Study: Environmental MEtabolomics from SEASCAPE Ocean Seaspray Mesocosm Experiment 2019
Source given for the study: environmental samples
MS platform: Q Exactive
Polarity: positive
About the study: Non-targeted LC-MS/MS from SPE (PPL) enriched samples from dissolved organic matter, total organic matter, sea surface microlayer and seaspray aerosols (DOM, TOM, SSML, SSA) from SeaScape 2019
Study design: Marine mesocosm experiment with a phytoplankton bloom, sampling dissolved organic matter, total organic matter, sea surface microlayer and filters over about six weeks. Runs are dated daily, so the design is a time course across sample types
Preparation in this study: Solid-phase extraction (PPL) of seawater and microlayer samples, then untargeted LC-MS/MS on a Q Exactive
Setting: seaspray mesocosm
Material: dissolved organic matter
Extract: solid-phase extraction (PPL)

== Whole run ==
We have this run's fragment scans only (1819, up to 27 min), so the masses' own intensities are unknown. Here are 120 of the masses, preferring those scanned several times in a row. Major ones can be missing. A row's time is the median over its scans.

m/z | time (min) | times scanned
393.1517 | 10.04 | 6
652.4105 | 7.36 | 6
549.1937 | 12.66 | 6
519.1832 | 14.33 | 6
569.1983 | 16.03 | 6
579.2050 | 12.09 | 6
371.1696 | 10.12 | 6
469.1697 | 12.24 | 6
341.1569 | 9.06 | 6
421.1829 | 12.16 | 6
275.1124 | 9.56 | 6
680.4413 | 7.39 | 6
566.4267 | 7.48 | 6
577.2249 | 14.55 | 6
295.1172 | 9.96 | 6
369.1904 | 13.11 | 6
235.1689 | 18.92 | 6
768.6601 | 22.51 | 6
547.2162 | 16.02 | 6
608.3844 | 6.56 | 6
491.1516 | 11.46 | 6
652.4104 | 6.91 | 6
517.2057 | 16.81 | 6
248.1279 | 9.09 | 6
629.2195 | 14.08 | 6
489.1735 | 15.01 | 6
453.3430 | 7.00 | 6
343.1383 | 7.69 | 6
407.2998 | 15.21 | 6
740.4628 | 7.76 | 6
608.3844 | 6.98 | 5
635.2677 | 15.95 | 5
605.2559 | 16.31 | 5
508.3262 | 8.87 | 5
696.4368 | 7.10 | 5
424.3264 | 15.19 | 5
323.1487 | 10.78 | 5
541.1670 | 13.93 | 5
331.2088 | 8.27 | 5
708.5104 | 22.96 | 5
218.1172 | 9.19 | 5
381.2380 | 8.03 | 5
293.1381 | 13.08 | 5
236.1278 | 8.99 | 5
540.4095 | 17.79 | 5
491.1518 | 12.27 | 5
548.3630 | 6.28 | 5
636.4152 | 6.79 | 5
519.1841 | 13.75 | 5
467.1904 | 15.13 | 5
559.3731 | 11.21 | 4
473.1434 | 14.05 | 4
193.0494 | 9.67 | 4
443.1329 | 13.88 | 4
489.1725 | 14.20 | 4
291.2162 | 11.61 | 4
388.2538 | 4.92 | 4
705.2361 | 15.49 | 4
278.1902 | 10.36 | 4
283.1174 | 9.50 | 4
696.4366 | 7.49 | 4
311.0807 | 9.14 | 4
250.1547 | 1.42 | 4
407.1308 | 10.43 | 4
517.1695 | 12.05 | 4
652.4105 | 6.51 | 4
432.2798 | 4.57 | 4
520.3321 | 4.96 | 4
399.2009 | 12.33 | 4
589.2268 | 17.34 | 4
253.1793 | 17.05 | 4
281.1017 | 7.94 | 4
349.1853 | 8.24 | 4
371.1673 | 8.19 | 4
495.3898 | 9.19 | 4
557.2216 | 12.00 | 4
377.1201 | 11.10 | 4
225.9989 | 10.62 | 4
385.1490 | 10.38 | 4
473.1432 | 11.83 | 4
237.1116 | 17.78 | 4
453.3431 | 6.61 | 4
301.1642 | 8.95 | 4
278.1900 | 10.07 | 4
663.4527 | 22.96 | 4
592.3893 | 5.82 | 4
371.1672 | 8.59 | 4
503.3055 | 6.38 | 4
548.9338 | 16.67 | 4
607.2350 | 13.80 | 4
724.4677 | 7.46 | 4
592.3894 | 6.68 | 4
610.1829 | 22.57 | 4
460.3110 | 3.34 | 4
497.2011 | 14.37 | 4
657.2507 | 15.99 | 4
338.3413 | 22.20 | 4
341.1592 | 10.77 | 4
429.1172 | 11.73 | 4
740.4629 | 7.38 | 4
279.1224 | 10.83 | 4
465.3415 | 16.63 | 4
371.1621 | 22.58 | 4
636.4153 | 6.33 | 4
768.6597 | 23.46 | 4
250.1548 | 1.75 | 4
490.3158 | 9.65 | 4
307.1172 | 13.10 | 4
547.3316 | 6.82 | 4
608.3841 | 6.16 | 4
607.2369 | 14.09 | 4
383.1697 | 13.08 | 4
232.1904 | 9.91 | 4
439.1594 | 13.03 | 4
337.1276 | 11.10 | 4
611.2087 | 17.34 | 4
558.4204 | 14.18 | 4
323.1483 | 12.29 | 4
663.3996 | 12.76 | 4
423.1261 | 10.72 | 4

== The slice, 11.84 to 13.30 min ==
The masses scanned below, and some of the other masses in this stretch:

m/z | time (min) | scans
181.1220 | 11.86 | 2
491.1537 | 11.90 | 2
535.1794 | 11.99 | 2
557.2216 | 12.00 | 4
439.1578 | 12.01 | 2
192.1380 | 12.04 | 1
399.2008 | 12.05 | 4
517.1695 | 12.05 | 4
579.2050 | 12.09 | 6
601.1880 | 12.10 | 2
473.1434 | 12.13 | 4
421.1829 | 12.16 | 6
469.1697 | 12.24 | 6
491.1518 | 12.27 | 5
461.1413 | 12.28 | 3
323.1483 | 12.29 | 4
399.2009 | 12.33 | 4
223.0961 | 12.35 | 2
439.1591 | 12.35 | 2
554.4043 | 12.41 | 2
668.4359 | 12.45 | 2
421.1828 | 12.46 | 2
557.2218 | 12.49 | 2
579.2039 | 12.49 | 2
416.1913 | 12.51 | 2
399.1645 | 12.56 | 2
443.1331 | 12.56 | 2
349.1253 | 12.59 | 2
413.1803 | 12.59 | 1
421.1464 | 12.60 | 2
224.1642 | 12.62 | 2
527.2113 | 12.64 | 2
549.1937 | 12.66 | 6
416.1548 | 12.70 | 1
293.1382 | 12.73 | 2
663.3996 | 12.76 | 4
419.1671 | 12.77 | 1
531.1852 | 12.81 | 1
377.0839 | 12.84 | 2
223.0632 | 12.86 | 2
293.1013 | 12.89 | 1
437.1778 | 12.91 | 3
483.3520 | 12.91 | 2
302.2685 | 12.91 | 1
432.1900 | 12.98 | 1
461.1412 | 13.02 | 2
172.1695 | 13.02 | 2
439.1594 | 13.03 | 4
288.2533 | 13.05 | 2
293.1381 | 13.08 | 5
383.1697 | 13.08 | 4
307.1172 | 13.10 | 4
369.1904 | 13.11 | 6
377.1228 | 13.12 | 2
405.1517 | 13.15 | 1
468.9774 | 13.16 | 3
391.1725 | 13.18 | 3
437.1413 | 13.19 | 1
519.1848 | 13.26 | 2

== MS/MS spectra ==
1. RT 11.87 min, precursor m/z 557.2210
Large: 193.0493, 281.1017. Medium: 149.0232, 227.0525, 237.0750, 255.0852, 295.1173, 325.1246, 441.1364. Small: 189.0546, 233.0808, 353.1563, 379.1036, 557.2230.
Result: Best ion formula, uncertain: C26H37O13+. This ion alone may not settle the call. (p = 0.65).
Assigned peaks: 149.0232 C8H5O3+ | 189.0546 C11H9O3+ | 193.0493 C10H9O4+ | 233.0808 C13H13O4+ | 237.0750 C12H13O5+ | 255.0852 C12H15O6+ | 281.1017 C14H17O6+ | 295.1173 C15H19O6+ | 557.2230 C26H37O13+ (precursor)

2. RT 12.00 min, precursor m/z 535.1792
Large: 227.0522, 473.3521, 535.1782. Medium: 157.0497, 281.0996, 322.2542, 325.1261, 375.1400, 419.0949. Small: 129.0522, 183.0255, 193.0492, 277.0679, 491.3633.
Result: Best ion formula, uncertain: C24H32NaO12+. (p = 0.51).
Assigned peaks: 129.0522 C4H10NaO3+ | 157.0497 C7H9O4+ | 183.0255 C6H8NaO5+ | 193.0492 C10H9O4+ | 227.0522 C8H12NaO6+ | 277.0679 C12H14NaO6+ | 281.0996 C12H18NaO6+ | 375.1400 C18H24NaO7+ (loss of C6H8O5) | 419.0949 C18H20NaO10+ (loss of C6H12O2) | 535.1782 C24H32NaO12+ (precursor)

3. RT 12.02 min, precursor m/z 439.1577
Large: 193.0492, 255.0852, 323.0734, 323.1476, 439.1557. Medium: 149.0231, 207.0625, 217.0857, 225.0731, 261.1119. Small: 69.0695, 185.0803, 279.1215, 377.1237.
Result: Fragments with one fitting formula: 69.0695 C5H9+. Ranked ion formulas (unconfirmed): C19H28NaO10+ 0.17. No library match.

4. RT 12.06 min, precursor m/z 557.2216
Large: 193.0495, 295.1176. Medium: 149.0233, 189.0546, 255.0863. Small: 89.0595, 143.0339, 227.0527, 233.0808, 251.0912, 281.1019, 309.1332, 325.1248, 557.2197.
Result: Ion C26H37O13+, likely [M+H]+ of C26H36O13; structure open. This ion alone may not settle the call. (p = 0.76).
Assigned peaks: 89.0595 C4H9O2+ | 143.0339 C6H7O4+ | 149.0233 C8H5O3+ | 189.0546 C11H9O3+ | 193.0495 C10H9O4+ | 233.0808 C13H13O4+ | 251.0912 C13H15O5+ | 255.0863 C12H15O6+ | 281.1019 C14H17O6+ | 295.1176 C15H19O6+ | 309.1332 C16H21O6+ | 557.2197 C26H37O13+ (precursor)

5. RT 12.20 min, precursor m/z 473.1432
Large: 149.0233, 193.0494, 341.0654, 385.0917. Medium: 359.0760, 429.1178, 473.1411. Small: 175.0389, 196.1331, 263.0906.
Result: [M+H]+ of C24H24O10; a weak lead is O=C1OCCOCCOC(=O)c2cccc(c2)C(=O)OCCOCCOC(=O)c2cccc1c2 or something close to it. (p = 0.52). Likely class: Carboxylic acids and derivatives.
Assigned peaks: 149.0233 C8H5O3+ | 175.0389 C10H7O3+ | 193.0494 C10H9O4+ | 263.0906 C14H15O5+ | 341.0654 C18H13O7+ (loss of C6H12O3) | 359.0760 C18H15O8+ (loss of C6H10O2) | 385.0917 C20H17O8+ (loss of C4H8O2) | 429.1178 C22H21O9+ (loss of C2H4O) | 473.1411 C24H25O10+ (precursor)

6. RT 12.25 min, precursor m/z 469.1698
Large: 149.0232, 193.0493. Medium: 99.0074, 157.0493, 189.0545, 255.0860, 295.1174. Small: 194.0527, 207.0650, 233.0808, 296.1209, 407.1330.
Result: Ion C22H29O11+, likely [M+H]+ of C22H28O11; structure open. (p = 0.85).
Assigned peaks: 99.0074 C4H3O3+ | 149.0232 C8H5O3+ | 157.0493 C7H9O4+ | 189.0545 C11H9O3+ | 193.0493 C10H9O4+ | 207.0650 C11H11O4+ | 233.0808 C13H13O4+ | 255.0860 C12H15O6+ | 295.1174 C15H19O6+ (loss of C7H10O5) | 407.1330 C20H23O9+ (loss of C2H6O2)

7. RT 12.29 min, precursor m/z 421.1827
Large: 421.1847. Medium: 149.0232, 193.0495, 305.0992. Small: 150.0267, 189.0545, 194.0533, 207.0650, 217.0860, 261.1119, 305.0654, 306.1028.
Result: Ion C20H30NaO8+, likely [M+Na]+ of C20H30O8; structure open. (p = 0.85). Likely class: Benzene and substituted derivatives.
Ranked candidates for C20H30O8 [M+Na]+: 0.17 bis[2-(2-ethoxyethoxy)ethyl] benzene-1,2-dicarboxylate, CCOCCOCCOC(=O)c1ccccc1C(=O)OCCOCCOCC | 0.09 bis[2-(2-ethoxyethoxy)ethyl] benzene-1,3-dicarboxylate, CCOCCOCCOC(=O)c1cccc(C(=O)OCCOCCOCC)c1 | 0.08 bis[2-(2-ethoxyethoxy)ethyl] benzene-1,4-dicarboxylate, CCOCCOCCOC(=O)c1ccc(C(=O)OCCOCCOCC)cc1 | 0.05 bis[1-(1-ethoxyethoxy)ethyl] benzene-1,4-dicarboxylate, CCOC(C)OC(C)OC(=O)c1ccc(C(=O)OC(C)OC(C)OCC)cc1 | 0.04 bis[2,2-bis(hydroxymethyl)butyl] benzene-1,4-dicarboxylate, CCC(CO)(CO)COC(=O)c1ccc(C(=O)OCC(CC)(CO)CO)cc1 | 0.57 something else
Assigned peaks: 149.0232 C8H5O3+ | 189.0545 C11H9O3+ | 193.0495 C10H9O4+ | 207.0650 C11H11O4+ | 217.0860 C13H13O3+ | 261.1119 C15H17O4+ | 305.0992 C14H18NaO6+ (loss of C6H12O2) | 421.1847 C20H30NaO8+ (precursor)

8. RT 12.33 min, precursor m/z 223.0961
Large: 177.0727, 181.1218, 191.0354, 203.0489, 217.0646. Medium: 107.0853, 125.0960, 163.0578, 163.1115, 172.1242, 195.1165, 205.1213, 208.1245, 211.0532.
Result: The ion is C12H15O4+. A better scan would help confirm this.

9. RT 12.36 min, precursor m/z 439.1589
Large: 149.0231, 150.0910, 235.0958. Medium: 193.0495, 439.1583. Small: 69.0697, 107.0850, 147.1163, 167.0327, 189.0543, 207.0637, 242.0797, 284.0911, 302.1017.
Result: Best ion formula, uncertain: C21H27O10+. (p = 0.51).
Assigned peaks: 69.0697 C5H9+ | 107.0850 C8H11+ | 147.1163 C11H15+ | 149.0231 C8H5O3+ | 167.0327 C8H7O4+ | 189.0543 C11H9O3+ | 193.0495 C10H9O4+ | 235.0958 C13H15O4+ | 439.1583 C21H27O10+ (precursor)

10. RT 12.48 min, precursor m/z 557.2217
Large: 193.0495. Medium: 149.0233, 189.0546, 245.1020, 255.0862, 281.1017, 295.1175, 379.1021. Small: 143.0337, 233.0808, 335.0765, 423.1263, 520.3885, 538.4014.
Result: Best ion formula, uncertain: C26H37O13+. (p = 0.67).
Assigned peaks: 143.0337 C6H7O4+ | 149.0233 C8H5O3+ | 189.0546 C11H9O3+ | 193.0495 C10H9O4+ | 233.0808 C13H13O4+ | 245.1020 C11H17O6+ | 255.0862 C12H15O6+ | 281.1017 C14H17O6+ | 295.1175 C15H19O6+ | 379.1021 C18H19O9+ (loss of C8H18O4)

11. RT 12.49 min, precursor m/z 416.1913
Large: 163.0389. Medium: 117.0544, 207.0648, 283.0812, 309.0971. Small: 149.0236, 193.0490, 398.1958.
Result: Ion C19H30NO9+, likely [M+NH4]+ of C19H26O9; structure open. (p = 0.86). Likely class: Benzene and substituted derivatives.
Assigned peaks: 117.0544 C5H9O3+ | 149.0236 C8H5O3+ | 163.0389 C9H7O3+ | 193.0490 C10H9O4+ | 207.0648 C11H11O4+ | 283.0812 C13H15O7+ (loss of C6H15NO2)

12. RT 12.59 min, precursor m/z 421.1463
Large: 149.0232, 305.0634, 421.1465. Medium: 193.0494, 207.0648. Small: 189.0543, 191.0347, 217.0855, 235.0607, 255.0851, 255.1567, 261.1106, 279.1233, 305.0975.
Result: Ion C19H26NaO9+, likely [M+Na]+ of C19H26O9; structure open. (p = 0.71).
Assigned peaks: 149.0232 C8H5O3+ | 189.0543 C11H9O3+ | 193.0494 C10H9O4+ | 207.0648 C11H11O4+ | 217.0855 C13H13O3+ | 255.0851 C12H15O6+ (loss of C7H11NaO3) | 261.1106 C15H17O4+ (loss of C4H9NaO5) | 305.0634 C13H14NaO7+ (loss of C6H12O2) | 421.1465 C19H26NaO9+ (precursor)

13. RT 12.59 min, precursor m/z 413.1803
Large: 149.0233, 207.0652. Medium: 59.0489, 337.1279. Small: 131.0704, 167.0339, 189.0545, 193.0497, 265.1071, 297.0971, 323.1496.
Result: Ion C20H29O9+, likely [M+H]+ of C20H28O9; structure open. (p = 0.85). Likely class: Benzene and substituted derivatives.
Assigned peaks: 59.0489 C3H7O+ | 131.0704 C6H11O3+ | 149.0233 C8H5O3+ | 167.0339 C8H7O4+ | 189.0545 C11H9O3+ | 193.0497 C10H9O4+ | 207.0652 C11H11O4+ | 265.1071 C14H17O5+ (loss of C6H12O4) | 297.0971 C14H17O7+ (loss of C6H12O2) | 337.1279 C17H21O7+ (loss of C3H8O2)

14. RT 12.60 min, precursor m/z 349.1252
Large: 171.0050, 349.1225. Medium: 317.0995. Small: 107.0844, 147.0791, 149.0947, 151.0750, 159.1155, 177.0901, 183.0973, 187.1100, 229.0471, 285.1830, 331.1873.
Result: Neutral losses: CH4O to 317.0995. Fragments with one fitting formula: 151.0750 C9H11O2+. Ranked ion formulas (unconfirmed): C16H22NaO7+ 0.11. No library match.

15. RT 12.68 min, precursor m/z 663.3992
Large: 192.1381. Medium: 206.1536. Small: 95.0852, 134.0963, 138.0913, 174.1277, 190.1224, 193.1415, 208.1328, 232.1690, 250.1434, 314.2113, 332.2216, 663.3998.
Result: Fragments with one fitting formula: 174.1277 C12H16N+, 138.0913 C8H12NO+, 134.0963 C9H12N+, 95.0852 C7H11+. Ranked ion formulas (unconfirmed): C39H55N2O7+ 0.31. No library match.

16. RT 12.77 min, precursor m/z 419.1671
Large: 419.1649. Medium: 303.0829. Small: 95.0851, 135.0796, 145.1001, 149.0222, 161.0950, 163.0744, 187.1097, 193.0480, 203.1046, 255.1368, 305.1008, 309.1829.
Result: Best ion formula, uncertain: C20H28NaO8+. (p = 0.82).
Assigned peaks: 95.0851 C7H11+ | 135.0796 C9H11O+ | 145.1001 C11H13+ | 149.0222 C8H5O3+ | 161.0950 C11H13O+ | 163.0744 C10H11O2+ | 187.1097 C11H16NaO+ | 203.1046 C11H16NaO2+ | 255.1368 C17H19O2+ | 303.0829 C14H16NaO6+ (loss of C6H12O2) | 305.1008 C16H17O6+ | 419.1649 C20H28NaO8+ (precursor)

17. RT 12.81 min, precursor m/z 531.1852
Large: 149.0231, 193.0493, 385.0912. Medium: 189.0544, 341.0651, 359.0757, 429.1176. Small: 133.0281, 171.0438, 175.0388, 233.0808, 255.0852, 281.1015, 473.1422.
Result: Best ion formula, uncertain: C27H31O11+. (p = 0.64).
Assigned peaks: 133.0281 C8H5O2+ | 149.0231 C8H5O3+ | 171.0438 C11H7O2+ | 175.0388 C10H7O3+ | 189.0544 C11H9O3+ | 193.0493 C10H9O4+ | 233.0808 C13H13O4+ | 255.0852 C12H15O6+ | 281.1015 C14H17O6+ | 341.0651 C18H13O7+ (loss of C9H18O4) | 359.0757 C18H15O8+ (loss of C9H16O3) | 385.0912 C20H17O8+ (loss of C7H14O3) | 429.1176 C22H21O9+ (loss of C5H10O2) | 473.1422 C24H25O10+ (loss of C3H6O)

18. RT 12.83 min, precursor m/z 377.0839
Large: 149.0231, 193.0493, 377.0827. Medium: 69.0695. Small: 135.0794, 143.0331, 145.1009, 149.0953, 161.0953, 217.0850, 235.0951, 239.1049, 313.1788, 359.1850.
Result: Best ion formula, uncertain: C16H18NaO9+. A better scan would help confirm this. (p = 0.85).
Ranked candidates for C16H18O9 [M+Na]+: 0.18 Scopolin, COc1cc2ccc(=O)oc2cc1OC1OC(CO)C(O)C(O)C1O | 0.03 Magnolioside, COc1cc2oc(=O)ccc2cc1OC1OC(CO)C(O)C(O)C1O | 0.79 something else
Assigned peaks: 69.0695 C5H9+ | 135.0794 C9H11O+ | 143.0331 C6H7O4+ | 145.1009 C11H13+ | 149.0231 C8H5O3+ | 149.0953 C10H13O+ | 161.0953 C11H13O+ | 193.0493 C10H9O4+ (loss of C6H9NaO5) | 217.0850 C13H13O3+ (loss of C3H5NaO6) | 235.0951 C13H15O4+ (loss of C3H3NaO5) | 377.0827 C16H18NaO9+ (precursor)

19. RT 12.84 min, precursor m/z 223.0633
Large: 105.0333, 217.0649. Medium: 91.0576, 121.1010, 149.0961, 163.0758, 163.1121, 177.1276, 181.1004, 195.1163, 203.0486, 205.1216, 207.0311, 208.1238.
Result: Formula: undetermined. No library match.

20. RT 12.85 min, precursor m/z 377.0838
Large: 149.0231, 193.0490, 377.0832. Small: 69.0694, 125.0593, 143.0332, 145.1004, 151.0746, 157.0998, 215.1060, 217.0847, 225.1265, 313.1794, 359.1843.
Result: Best ion formula, uncertain: C16H18NaO9+. A better scan would help confirm this. (p = 0.85).
Ranked candidates for C16H18O9 [M+Na]+: 0.18 Scopolin, COc1cc2ccc(=O)oc2cc1OC1OC(CO)C(O)C(O)C1O | 0.03 Magnolioside, COc1cc2oc(=O)ccc2cc1OC1OC(CO)C(O)C(O)C1O | 0.79 something else
Assigned peaks: 69.0694 C5H9+ | 125.0593 C7H9O2+ | 143.0332 C6H7O4+ | 145.1004 C11H13+ | 149.0231 C8H5O3+ | 151.0746 C9H11O2+ | 193.0490 C10H9O4+ (loss of C6H9NaO5) | 215.1060 C14H15O2+ (loss of C2H3NaO7) | 217.0847 C13H13O3+ (loss of C3H5NaO6) | 377.0832 C16H18NaO9+ (precursor)

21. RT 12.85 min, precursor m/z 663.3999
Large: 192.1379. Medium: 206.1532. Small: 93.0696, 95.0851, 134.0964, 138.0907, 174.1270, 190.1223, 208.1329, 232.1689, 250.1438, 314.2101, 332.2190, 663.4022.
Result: Fragments with one fitting formula: 174.1270 C12H16N+, 138.0907 C8H12NO+, 134.0964 C9H12N+, 95.0851 C7H11+, 93.0696 C7H9+. Ranked ion formulas (unconfirmed): C39H55N2O7+ 0.15. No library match.

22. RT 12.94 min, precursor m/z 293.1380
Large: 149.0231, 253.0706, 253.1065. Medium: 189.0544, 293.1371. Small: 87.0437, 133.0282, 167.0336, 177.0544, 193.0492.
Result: Best ion formula, uncertain: C16H21O5+. (p = 0.78).
Assigned peaks: 87.0437 C4H7O2+ | 133.0282 C8H5O2+ (loss of C8H16O3) | 149.0231 C8H5O3+ (loss of C8H16O2) | 167.0336 C8H7O4+ (loss of C8H14O) | 177.0544 C10H9O3+ (loss of C6H12O2) | 189.0544 C11H9O3+ (loss of C5H12O2) | 193.0492 C10H9O4+ (loss of C6H12O) | 253.1065 C13H17O5+ (loss of C3H4) | 293.1371 C16H21O5+ (precursor)

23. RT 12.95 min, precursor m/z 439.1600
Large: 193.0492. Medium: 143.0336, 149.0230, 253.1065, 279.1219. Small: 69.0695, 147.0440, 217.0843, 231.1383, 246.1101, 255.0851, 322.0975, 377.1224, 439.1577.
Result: Ion C21H27O10+, likely [M+H]+ of C21H26O10; structure open. (p = 0.75).
Assigned peaks: 69.0695 C5H9+ | 143.0336 C6H7O4+ | 147.0440 C9H7O2+ | 149.0230 C8H5O3+ | 193.0492 C10H9O4+ | 231.1383 C15H19O2+ | 253.1065 C13H17O5+ (loss of C8H10O5) | 255.0851 C12H15O6+ (loss of C9H12O4) | 279.1219 C15H19O5+ (loss of C6H8O5) | 377.1224 C19H21O8+ (loss of C2H6O2) | 439.1577 C21H27O10+ (precursor)

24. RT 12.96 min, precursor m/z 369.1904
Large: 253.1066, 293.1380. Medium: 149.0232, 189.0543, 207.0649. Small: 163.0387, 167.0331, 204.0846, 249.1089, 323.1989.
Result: Ion C19H29O7+, likely [M+H]+ of C19H28O7; structure open. (p = 0.81).
Assigned peaks: 149.0232 C8H5O3+ | 163.0387 C9H7O3+ | 167.0331 C8H7O4+ | 189.0543 C11H9O3+ | 207.0649 C11H11O4+ (loss of C8H18O3) | 253.1066 C13H17O5+ (loss of C6H12O2) | 293.1380 C16H21O5+ (loss of C3H8O2)

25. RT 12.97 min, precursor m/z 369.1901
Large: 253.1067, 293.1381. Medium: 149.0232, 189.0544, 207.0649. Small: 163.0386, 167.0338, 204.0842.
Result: Ion C19H29O7+, likely [M+H]+ of C19H28O7; structure open. (p = 0.82).
Assigned peaks: 149.0232 C8H5O3+ | 163.0386 C9H7O3+ | 167.0338 C8H7O4+ | 189.0544 C11H9O3+ | 207.0649 C11H11O4+ (loss of C8H18O3) | 253.1067 C13H17O5+ (loss of C6H12O2) | 293.1381 C16H21O5+ (loss of C3H8O2)

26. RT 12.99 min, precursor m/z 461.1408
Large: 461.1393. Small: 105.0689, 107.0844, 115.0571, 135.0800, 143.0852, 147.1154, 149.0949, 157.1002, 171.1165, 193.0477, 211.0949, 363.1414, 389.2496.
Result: Elutes with scan 23, and the two masses fit one molecule, C21H26O10, as [M+H]+ there and [M+Na]+ here. The ion is then C21H26NaO10+.
Assigned peaks: 105.0689 C8H9+ | 107.0844 C8H11+ | 135.0800 C9H11O+ | 143.0852 C11H11+ | 149.0949 C10H13O+ | 157.1002 C12H13+ | 171.1165 C13H15+ | 363.1414 C17H24NaO7+ (loss of C4H2O3) | 461.1393 C21H26NaO10+ (precursor)

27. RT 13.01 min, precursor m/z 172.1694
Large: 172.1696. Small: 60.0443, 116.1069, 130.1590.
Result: Likely N,N-Dibutylacetamide, CCCCN(CCCC)C(C)=O (C10H21NO, [M+H]+). (p = 0.71).
Ranked candidates for C10H21NO [M+H]+: 0.71 N,N-Dibutylacetamide, CCCCN(CCCC)C(C)=O | 0.29 something else
Assigned peaks: 60.0443 C2H6NO+ (loss of C8H16) | 116.1069 C6H14NO+ (piece *N(CCCC)C(C)=O) | 130.1590 C8H20N+ (loss of C2H2O) | 172.1696 C10H22NO+ (precursor)

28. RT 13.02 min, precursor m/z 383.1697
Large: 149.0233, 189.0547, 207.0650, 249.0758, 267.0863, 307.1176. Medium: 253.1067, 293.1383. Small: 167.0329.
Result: Ion C19H27O8+, likely [M+H]+ of C19H26O8; structure open. (p = 0.85). Likely class: Benzene and substituted derivatives.
Assigned peaks: 149.0233 C8H5O3+ | 167.0329 C8H7O4+ | 189.0547 C11H9O3+ (loss of C8H18O5) | 207.0650 C11H11O4+ (loss of C8H16O4) | 249.0758 C13H13O5+ (loss of C6H14O3) | 253.1067 C13H17O5+ (loss of C6H10O3) | 267.0863 C13H15O6+ (loss of C6H12O2) | 293.1383 C16H21O5+ (loss of C3H6O3) | 307.1176 C16H19O6+ (loss of C3H8O2)

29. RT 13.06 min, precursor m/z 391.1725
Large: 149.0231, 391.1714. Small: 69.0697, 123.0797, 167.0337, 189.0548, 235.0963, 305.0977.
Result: Comes out with scan 24, and together they fit one molecule, C19H28O7, as [M+H]+ there and [M+Na]+ here. The ion is then C19H28NaO7+.
Assigned peaks: 69.0697 C5H9+ | 123.0797 C8H11O+ | 149.0231 C8H5O3+ | 167.0337 C8H7O4+ | 189.0548 C11H9O3+ | 235.0963 C13H15O4+ (loss of C6H13NaO3) | 391.1714 C19H28NaO7+ (precursor)

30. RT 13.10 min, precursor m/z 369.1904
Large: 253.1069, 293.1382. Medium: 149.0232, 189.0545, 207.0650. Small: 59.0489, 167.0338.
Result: Ion C19H29O7+, likely [M+H]+ of C19H28O7; structure open. (p = 0.76).
Assigned peaks: 59.0489 C3H7O+ | 149.0232 C8H5O3+ | 167.0338 C8H7O4+ | 189.0545 C11H9O3+ | 207.0650 C11H11O4+ (loss of C8H18O3) | 253.1069 C13H17O5+ (loss of C6H12O2) | 293.1382 C16H21O5+ (loss of C3H8O2)

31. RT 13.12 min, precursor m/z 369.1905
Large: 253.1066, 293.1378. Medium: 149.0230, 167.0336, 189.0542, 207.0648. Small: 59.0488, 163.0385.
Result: Ion C19H29O7+, likely [M+H]+ of C19H28O7; structure open. (p = 0.77).
Assigned peaks: 59.0488 C3H7O+ | 149.0230 C8H5O3+ | 163.0385 C9H7O3+ | 167.0336 C8H7O4+ | 189.0542 C11H9O3+ | 207.0648 C11H11O4+ (loss of C8H18O3) | 253.1066 C13H17O5+ (loss of C6H12O2) | 293.1378 C16H21O5+ (loss of C3H8O2)

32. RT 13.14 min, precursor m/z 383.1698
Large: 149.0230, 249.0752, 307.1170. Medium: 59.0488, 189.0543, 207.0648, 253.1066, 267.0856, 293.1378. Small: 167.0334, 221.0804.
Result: Ion C19H27O8+, likely [M+H]+ of C19H26O8; structure open. (p = 0.85). Likely class: Benzene and substituted derivatives.
Assigned peaks: 59.0488 C3H7O+ | 149.0230 C8H5O3+ | 167.0334 C8H7O4+ | 189.0543 C11H9O3+ (loss of C8H18O5) | 207.0648 C11H11O4+ (loss of C8H16O4) | 221.0804 C12H13O4+ (loss of C7H14O4) | 249.0752 C13H13O5+ (loss of C6H14O3) | 253.1066 C13H17O5+ (loss of C6H10O3) | 267.0856 C13H15O6+ (loss of C6H12O2) | 293.1378 C16H21O5+ (loss of C3H6O3) | 307.1170 C16H19O6+ (loss of C3H8O2)

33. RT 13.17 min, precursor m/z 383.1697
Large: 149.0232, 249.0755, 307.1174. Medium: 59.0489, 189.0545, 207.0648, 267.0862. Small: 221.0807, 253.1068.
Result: Ion C19H27O8+, likely [M+H]+ of C19H26O8; structure open. (p = 0.84). Likely class: Benzene and substituted derivatives.
Assigned peaks: 59.0489 C3H7O+ | 149.0232 C8H5O3+ | 189.0545 C11H9O3+ (loss of C8H18O5) | 207.0648 C11H11O4+ (loss of C8H16O4) | 221.0807 C12H13O4+ (loss of C7H14O4) | 249.0755 C13H13O5+ (loss of C6H14O3) | 253.1068 C13H17O5+ (loss of C6H10O3) | 267.0862 C13H15O6+ (loss of C6H12O2) | 307.1174 C16H19O6+ (loss of C3H8O2)

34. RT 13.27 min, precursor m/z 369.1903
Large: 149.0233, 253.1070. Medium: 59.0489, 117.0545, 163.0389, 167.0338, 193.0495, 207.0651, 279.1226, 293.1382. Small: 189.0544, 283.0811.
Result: Ion C19H29O7+, likely [M+H]+ of C19H28O7; structure open. (p = 0.77).
Assigned peaks: 59.0489 C3H7O+ | 117.0545 C5H9O3+ | 149.0233 C8H5O3+ | 163.0389 C9H7O3+ | 167.0338 C8H7O4+ | 189.0544 C11H9O3+ | 193.0495 C10H9O4+ (loss of C9H20O3) | 207.0651 C11H11O4+ (loss of C8H18O3) | 253.1070 C13H17O5+ (loss of C6H12O2) | 279.1226 C15H19O5+ (loss of C4H10O2) | 283.0811 C13H15O7+ (loss of C6H14) | 293.1382 C16H21O5+ (loss of C3H8O2)

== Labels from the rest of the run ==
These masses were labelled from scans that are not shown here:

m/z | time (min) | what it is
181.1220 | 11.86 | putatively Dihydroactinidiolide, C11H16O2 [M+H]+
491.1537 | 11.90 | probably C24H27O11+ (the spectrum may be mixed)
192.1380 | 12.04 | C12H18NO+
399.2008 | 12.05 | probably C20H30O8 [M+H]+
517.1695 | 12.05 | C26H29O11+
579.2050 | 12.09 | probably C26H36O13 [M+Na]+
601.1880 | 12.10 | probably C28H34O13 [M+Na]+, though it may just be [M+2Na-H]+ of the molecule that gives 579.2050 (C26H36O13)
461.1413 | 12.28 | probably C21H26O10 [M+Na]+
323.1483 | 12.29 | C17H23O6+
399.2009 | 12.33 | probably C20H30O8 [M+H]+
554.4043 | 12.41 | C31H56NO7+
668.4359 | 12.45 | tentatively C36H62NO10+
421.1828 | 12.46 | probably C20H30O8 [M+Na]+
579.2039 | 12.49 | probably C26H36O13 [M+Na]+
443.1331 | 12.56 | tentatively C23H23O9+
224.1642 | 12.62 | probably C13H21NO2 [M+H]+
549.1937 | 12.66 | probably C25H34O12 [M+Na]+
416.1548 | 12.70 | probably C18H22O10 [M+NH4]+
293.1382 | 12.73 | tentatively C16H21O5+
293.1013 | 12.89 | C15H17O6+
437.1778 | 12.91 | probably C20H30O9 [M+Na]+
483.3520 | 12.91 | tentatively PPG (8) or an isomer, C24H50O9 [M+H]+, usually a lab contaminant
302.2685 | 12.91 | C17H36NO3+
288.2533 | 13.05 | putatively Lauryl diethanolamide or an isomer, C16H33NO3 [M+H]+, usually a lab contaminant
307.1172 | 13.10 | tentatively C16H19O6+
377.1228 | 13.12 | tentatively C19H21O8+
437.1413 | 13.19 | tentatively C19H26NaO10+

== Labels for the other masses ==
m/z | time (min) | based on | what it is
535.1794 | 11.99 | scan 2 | tentatively C24H32NaO12+
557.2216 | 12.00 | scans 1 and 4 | probably C26H36O13 [M+H]+
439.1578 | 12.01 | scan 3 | unlabelled
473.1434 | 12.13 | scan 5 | tentatively O=C1OCCOCCOC(=O)c2cccc(c2)C(=O)OCCOCCOC(=O)c2cccc1c2 or an isomer, C24H24O10 [M+H]+, usually a lab contaminant
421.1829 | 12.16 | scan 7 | probably C20H30O8 [M+Na]+
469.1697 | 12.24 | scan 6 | probably C22H28O11 [M+H]+
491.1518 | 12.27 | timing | probably [M+Na]+ of the molecule that gives 469.1697 (C22H28O11)
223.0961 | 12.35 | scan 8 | probably C12H15O4+
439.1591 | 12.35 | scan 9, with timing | probably [M+H]+ of the molecule that gives 461.1413 (C21H26O10)
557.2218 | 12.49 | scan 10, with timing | probably [M+H]+ of the molecule that gives 579.2039 (C26H36O13)
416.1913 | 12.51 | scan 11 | probably C19H26O9 [M+NH4]+
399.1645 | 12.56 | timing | probably [M+H]+ of the molecule that gives 416.1913 (C19H26O9)
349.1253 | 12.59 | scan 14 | unlabelled
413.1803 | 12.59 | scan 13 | probably C20H28O9 [M+H]+
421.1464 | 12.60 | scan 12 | probably C19H26O9 [M+Na]+
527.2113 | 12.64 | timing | probably [M+H]+ of the molecule that gives 549.1937 (C25H34O12)
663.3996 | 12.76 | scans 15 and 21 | unlabelled
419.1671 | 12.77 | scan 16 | tentatively C20H28NaO8+
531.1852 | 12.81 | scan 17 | tentatively C27H31O11+
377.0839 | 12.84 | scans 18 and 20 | tentatively C16H18NaO9+
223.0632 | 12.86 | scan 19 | unlabelled
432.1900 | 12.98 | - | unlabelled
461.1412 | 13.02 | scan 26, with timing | probably [M+Na]+ of the molecule that gives 439.1594 (C21H26O10)
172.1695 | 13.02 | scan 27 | likely N,N-Dibutylacetamide, C10H21NO [M+H]+, usually a lab contaminant
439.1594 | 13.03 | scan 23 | probably C21H26O10 [M+H]+
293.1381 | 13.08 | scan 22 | tentatively C16H21O5+
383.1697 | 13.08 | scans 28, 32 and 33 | probably C19H26O8 [M+H]+
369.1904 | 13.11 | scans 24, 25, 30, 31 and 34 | probably C19H28O7 [M+H]+
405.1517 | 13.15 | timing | probably [M+Na]+ of the molecule that gives 383.1697 (C19H26O8)
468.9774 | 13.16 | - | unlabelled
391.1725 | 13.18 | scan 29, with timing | probably [M+Na]+ of the molecule that gives 369.1904 (C19H28O7)
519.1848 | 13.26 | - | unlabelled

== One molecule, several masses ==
- At 12.24 min, 2 masses probably come from one molecule, C22H28O11: 469.1697 [M+H]+ and 491.1518 [M+Na]+.
- At 12.28 min, 2 masses probably come from one molecule, C21H26O10: 461.1413 [M+Na]+ and 439.1591 [M+H]+.
- At 12.49 min, 2 masses probably come from one molecule, C26H36O13: 579.2039 [M+Na]+ and 557.2218 [M+H]+.
- At 12.51 min, 2 masses probably come from one molecule, C19H26O9: 416.1913 [M+NH4]+ and 399.1645 [M+H]+.
- At 12.66 min, 2 masses probably come from one molecule, C25H34O12: 549.1937 [M+Na]+ and 527.2113 [M+H]+.
- At 13.03 min, 2 masses probably come from one molecule, C21H26O10: 439.1594 [M+H]+ and 461.1412 [M+Na]+.
- At 13.08 min, 2 masses probably come from one molecule, C19H26O8: 383.1697 [M+H]+ and 405.1517 [M+Na]+.
- At 13.11 min, 2 masses probably come from one molecule, C19H28O7: 369.1904 [M+H]+ and 391.1725 [M+Na]+.